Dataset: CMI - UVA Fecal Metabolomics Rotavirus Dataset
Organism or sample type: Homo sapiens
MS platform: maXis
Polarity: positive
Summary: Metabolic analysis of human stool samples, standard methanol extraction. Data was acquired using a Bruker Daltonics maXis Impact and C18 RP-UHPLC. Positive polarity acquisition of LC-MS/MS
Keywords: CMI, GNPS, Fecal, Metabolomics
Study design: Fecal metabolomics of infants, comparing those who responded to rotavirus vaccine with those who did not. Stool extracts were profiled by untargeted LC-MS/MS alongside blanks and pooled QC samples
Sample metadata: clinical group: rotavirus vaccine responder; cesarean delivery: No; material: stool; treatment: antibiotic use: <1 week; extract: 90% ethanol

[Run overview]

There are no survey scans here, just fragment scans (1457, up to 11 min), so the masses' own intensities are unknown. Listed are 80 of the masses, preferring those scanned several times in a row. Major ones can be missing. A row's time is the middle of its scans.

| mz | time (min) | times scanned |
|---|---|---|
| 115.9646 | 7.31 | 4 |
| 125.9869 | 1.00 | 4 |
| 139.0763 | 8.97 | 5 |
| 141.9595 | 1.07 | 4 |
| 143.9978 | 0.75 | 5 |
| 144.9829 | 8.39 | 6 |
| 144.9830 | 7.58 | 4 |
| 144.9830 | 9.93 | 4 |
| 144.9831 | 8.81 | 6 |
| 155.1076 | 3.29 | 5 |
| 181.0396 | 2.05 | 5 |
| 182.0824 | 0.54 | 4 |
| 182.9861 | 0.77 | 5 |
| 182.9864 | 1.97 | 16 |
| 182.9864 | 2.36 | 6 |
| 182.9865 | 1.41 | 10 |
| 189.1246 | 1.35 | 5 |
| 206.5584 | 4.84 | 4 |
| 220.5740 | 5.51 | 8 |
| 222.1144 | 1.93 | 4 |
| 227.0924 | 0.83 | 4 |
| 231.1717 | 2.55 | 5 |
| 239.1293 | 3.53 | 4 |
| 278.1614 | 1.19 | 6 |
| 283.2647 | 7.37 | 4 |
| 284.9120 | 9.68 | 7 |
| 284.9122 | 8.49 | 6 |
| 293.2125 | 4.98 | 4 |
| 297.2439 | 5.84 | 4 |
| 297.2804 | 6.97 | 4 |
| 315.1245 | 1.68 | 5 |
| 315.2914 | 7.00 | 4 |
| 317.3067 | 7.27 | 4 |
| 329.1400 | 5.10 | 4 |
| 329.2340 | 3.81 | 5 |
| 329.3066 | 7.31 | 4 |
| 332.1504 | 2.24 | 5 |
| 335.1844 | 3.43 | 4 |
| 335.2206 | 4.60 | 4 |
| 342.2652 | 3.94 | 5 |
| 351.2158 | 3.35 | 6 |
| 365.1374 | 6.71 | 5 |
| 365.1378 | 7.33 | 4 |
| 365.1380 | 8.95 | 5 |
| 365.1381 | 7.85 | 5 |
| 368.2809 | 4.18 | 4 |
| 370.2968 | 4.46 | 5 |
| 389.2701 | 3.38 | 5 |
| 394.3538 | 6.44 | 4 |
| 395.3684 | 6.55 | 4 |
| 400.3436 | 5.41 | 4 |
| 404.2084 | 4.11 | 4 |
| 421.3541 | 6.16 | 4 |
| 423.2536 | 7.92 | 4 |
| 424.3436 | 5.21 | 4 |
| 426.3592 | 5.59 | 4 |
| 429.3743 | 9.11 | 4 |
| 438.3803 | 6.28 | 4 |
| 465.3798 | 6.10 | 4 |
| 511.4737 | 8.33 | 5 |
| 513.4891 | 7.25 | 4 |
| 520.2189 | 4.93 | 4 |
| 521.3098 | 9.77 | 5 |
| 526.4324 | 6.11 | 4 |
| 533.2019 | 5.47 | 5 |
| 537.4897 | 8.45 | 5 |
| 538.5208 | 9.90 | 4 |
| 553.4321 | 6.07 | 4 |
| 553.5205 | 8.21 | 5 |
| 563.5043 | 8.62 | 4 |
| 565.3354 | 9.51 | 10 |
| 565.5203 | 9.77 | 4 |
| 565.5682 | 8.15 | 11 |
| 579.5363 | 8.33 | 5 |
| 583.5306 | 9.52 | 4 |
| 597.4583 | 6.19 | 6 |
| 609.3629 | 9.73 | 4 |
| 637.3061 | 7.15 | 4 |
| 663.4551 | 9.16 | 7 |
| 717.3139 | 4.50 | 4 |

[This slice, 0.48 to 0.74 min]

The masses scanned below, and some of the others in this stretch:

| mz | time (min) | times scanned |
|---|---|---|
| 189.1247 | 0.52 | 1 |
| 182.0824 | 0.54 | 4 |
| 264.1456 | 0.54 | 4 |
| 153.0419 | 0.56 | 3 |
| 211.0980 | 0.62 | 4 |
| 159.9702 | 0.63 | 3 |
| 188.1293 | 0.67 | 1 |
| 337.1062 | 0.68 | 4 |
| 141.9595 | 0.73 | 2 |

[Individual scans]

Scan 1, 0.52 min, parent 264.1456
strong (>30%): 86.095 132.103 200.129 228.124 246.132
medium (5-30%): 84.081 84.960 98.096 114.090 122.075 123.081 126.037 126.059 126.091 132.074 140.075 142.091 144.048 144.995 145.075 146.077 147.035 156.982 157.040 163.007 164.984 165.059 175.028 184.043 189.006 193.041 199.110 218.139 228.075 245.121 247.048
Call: Tentative composition C11H22NO6+.

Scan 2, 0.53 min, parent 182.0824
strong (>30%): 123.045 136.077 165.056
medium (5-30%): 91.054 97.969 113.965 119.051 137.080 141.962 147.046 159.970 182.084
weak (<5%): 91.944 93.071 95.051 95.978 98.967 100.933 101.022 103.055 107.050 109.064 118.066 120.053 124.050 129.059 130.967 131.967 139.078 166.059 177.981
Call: C9H11NO3, seen as [M+H]+. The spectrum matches Tyrosine, C(=O)(O)C(N)Cc1ccc(O)cc1 (MSI level 2).
Peak formulas, by exact mass: 91.054: C7H7+ (C2H5NO3 lost) | 95.051: C6H7O+ (C3H5NO2 lost) | 103.055: C8H7+ (CH5NO3 lost) | 107.050: C7H7O+ (C2H5NO2 lost) | 109.064: C7H9O+ (C2H3NO2 lost) | 118.066: C8H8N+ (CH2O2 + H2O lost) | 119.051: C8H7O+ (CH5NO2 lost) | 123.045: C7H7O2+ (C2H5NO lost) | 136.077: C8H10NO+ (CH2O2 lost) | 165.056: C9H9O3+ (NH3 lost) | 182.084: precursor

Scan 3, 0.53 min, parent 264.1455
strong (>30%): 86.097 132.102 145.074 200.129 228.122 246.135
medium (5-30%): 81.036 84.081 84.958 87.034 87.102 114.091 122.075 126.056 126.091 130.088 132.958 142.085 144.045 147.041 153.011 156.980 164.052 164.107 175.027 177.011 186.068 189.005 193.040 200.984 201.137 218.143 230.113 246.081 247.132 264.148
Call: Tentative composition C11H22NO6+. Confidence 0.85.
Peak formulas, by exact mass: 84.081: C5H10N+ | 86.097: C5H12N+ | 114.091: C6H12NO+ | 126.056: C6H8NO2+ | 126.091: C7H12NO+ | 132.102: C6H14NO2+ | 144.045: C9H6NO+ | 164.107: C10H14NO+ | 200.129: C10H18NO3+ (CH2O2 + H2O lost) | 228.122: C11H18NO4+ (2 H2O lost) | 246.135: C11H20NO5+ (H2O lost) | 264.148: precursor

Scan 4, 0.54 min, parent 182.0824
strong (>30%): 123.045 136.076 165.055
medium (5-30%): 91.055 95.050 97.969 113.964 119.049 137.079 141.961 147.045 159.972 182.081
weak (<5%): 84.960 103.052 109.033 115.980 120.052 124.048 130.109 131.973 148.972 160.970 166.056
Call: Tyrosine, C9H11NO3, [M+H]+, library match (level 2). SMILES NC(Cc1ccc(O)cc1)C(=O)O.
Peak formulas, by exact mass: 91.055: C7H7+ (C2H5NO3 lost) | 95.050: C6H7O+ (C3H5NO2 lost) | 119.049: C8H7O+ (CH5NO2 lost) | 123.045: C7H7O2+ (C2H5NO lost) | 136.076: C8H10NO+ (CH2O2 lost) | 147.045: C9H7O2+ (H2O + NH3 lost) | 165.055: C9H9O3+ (NH3 lost) | 182.081: precursor

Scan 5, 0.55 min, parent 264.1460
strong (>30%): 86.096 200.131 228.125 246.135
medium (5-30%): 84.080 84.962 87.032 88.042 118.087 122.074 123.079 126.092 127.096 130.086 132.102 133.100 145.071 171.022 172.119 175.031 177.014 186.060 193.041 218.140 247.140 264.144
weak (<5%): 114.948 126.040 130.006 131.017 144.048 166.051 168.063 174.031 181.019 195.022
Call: Tentative composition C11H22NO6+. Confidence 0.71.
Peak formulas, by exact mass: 86.096: C5H12N+ | 118.087: C5H12NO2+ | 122.074: C8H10O+• | 126.040: C2H8NO5+ | 126.092: C7H12NO+ | 130.086: C6H12NO2+ | 132.102: C6H14NO2+ | 166.051: C8H8NO3+ | 200.131: C10H18NO3+ (CH2O2 + H2O lost) | 218.140: C10H20NO4+ (CH2O2 lost) | 228.125: C11H18NO4+ (2 H2O lost) | 246.135: C11H20NO5+ (H2O lost) | 264.144: precursor

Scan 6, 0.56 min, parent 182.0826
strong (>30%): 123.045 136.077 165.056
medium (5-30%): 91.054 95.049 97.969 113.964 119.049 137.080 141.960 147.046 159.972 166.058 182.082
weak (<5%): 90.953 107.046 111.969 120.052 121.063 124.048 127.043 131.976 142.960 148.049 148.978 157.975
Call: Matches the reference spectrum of Tyrosine. Formula C9H11NO3, ion [M+H]+, structure NC(Cc1ccc(O)cc1)C(=O)O.
Peak formulas, by exact mass: 91.054: C7H7+ (C2H5NO3 lost) | 95.049: C6H7O+ (C3H5NO2 lost) | 119.049: C8H7O+ (CH5NO2 lost) | 123.045: C7H7O2+ (C2H5NO lost) | 136.077: C8H10NO+ (CH2O2 lost) | 147.046: C9H7O2+ (H2O + NH3 lost) | 165.056: C9H9O3+ (NH3 lost) | 182.082: precursor

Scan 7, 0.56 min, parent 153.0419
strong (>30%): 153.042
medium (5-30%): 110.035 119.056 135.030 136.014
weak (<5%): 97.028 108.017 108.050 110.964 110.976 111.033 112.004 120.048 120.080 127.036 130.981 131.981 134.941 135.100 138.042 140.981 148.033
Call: Ion C5H5N4O2+, likely [M+H]+ of C5H4N4O2; structure open. Confidence 0.93.
Peak formulas, by exact mass: 110.035: C4H4N3O+ (HNCO lost) | 135.030: C5H3N4O+ (H2O lost) | 153.042: precursor
Candidates for C5H4N4O2 [M+H]+, with the chance of each: Oxypurinol, O=c1nc2[nH][nH]cc-2c(=O)[nH]1: 0.39 | 3-hydroxy-7H-purin-6-one, O=c1ncn(O)c2nc[nH]c12: 0.03 | not listed: 0.58

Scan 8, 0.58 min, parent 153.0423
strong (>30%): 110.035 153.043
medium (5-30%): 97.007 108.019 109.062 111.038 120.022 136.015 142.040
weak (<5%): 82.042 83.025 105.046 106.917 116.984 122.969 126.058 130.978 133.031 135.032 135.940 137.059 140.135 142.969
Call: Ion C5H5N4O2+, likely [M+H]+ of C5H4N4O2; structure open. Confidence 0.86.
Peak formulas, by exact mass: 82.042: C3H4N3+ (C2HNO2 lost) | 83.025: C3H3N2O+ (C2H2N2O lost) | 108.019: C4H2N3O+ (CH3NO lost) | 110.035: C4H4N3O+ (HNCO lost) | 135.032: C5H3N4O+ (H2O lost) | 153.043: precursor
Candidates for C5H4N4O2 [M+H]+, with the chance of each: Oxypurinol, O=c1nc2[nH][nH]cc-2c(=O)[nH]1: 0.23 | 3-hydroxy-7H-purin-6-one, O=c1ncn(O)c2nc[nH]c12: 0.05 | not listed: 0.72

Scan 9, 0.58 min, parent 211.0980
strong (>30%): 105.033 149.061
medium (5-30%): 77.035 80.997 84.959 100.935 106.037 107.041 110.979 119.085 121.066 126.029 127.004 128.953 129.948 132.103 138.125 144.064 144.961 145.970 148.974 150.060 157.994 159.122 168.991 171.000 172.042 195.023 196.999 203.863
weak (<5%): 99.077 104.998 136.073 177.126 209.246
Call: Ion C11H15O4+, likely [M+H]+ of C11H14O4; structure open. Confidence 0.83.
Peak formulas, by exact mass: 80.997: C4HO2+ | 105.033: C7H5O+ | 119.085: C9H11+ (C2H4O4 lost) | 121.066: C8H9O+ (C3H6O3 lost) | 127.004: C5H3O4+ (C6H12 lost) | 149.061: C9H9O2+ (C2H6O2 lost)
Candidates for C11H14O4 [M+H]+, with the chance of each: 2-(2-Hydroxyethoxy)ethyl benzoate, O=C(OCCOCCO)c1ccccc1: 0.31 | not listed: 0.69

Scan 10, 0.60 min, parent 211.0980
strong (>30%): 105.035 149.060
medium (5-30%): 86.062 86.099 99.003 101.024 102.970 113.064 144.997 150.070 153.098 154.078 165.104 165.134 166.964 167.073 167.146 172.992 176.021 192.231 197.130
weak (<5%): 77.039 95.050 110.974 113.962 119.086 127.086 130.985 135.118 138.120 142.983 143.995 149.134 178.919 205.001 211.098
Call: Ion C11H15O4+, likely [M+H]+ of C11H14O4; structure open. Confidence 0.84.
Peak formulas, by exact mass: 77.039: C6H5+ | 95.050: C6H7O+ | 101.024: C4H5O3+ | 105.035: C7H5O+ | 119.086: C9H11+ (C2H4O4 lost) | 149.060: C9H9O2+ (C2H6O2 lost) | 211.098: precursor
Candidates for C11H14O4 [M+H]+, with the chance of each: 2-(2-Hydroxyethoxy)ethyl benzoate, O=C(OCCOCCO)c1ccccc1: 0.33 | 2-(methoxymethoxy)ethyl benzoate, COCOCCOC(=O)c1ccccc1: 0.04 | not listed: 0.63

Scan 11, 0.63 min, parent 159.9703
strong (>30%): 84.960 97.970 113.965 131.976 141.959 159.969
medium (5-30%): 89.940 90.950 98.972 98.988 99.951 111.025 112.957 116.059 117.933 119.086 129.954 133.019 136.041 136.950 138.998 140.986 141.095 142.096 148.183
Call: Reads as inorganic or metal-containing ion. Confidence 0.80.

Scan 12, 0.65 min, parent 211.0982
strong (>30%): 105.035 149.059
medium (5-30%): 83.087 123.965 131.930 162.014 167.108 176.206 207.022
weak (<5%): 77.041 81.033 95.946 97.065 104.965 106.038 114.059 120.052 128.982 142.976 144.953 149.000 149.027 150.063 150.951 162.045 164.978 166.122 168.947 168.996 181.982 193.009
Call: Ion C11H15O4+, likely [M+H]+ of C11H14O4; structure open. Confidence 0.83.
Peak formulas, by exact mass: 81.033: C5H5O+ | 83.087: C6H11+ | 97.065: C6H9O+ | 105.035: C7H5O+ | 149.059: C9H9O2+ (C2H6O2 lost) | 167.108: C10H15O2+ (CO2 lost)
Candidates for C11H14O4 [M+H]+, with the chance of each: 2-(2-Hydroxyethoxy)ethyl benzoate, O=C(OCCOCCO)c1ccccc1: 0.38 | 2-(methoxymethoxy)ethyl benzoate, COCOCCOC(=O)c1ccccc1: 0.21 | not listed: 0.41

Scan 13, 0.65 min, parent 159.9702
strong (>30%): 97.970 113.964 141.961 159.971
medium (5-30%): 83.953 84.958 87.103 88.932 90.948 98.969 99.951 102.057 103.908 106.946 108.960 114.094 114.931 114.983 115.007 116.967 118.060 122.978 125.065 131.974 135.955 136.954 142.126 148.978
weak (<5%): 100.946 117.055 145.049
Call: Tentative composition C4H2NO4S+.

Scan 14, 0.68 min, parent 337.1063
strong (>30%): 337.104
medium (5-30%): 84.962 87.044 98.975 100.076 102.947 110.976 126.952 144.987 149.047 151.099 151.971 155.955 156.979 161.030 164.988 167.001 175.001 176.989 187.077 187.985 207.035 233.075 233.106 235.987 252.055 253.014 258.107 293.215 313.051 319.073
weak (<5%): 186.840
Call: Tentative composition C18H18NaO5+. This ion alone may not settle the call. Some main peaks are unassigned, so the spectrum may be mixed.

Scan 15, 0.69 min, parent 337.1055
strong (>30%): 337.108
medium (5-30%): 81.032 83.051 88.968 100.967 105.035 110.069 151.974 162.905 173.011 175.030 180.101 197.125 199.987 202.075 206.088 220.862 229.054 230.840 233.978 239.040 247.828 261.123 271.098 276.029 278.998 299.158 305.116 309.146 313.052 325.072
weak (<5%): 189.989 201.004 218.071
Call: Composition C18H18NaO5+; not identified further. This ion alone may not settle the call.

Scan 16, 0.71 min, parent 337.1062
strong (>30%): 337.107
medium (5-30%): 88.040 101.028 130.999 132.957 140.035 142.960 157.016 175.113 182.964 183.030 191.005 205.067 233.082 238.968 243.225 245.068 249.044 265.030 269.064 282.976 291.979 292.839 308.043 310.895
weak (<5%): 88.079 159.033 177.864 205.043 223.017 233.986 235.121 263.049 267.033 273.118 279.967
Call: Composition C18H18NaO5+; not identified further. This ion alone may not settle the call.

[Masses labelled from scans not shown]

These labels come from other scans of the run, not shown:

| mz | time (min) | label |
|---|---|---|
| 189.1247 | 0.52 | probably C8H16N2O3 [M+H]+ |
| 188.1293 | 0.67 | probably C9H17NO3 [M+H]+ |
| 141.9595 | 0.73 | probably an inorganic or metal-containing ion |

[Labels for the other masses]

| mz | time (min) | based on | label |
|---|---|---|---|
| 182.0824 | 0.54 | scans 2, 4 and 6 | putatively Tyrosine, C9H11NO3 [M+H]+ |
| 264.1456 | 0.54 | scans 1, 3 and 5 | tentatively C11H22NO6+ |
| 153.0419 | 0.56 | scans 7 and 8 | probably C5H4N4O2 [M+H]+ |
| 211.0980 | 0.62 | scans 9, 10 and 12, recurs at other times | probably C11H14O4 [M+H]+ (perhaps background, or a peak's tail) |
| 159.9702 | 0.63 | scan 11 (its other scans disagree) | probably an inorganic or metal-containing ion |
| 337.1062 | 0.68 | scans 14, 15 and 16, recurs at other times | tentatively C18H18NaO5+ (the spectrum may be mixed) (perhaps background, or a peak's tail) |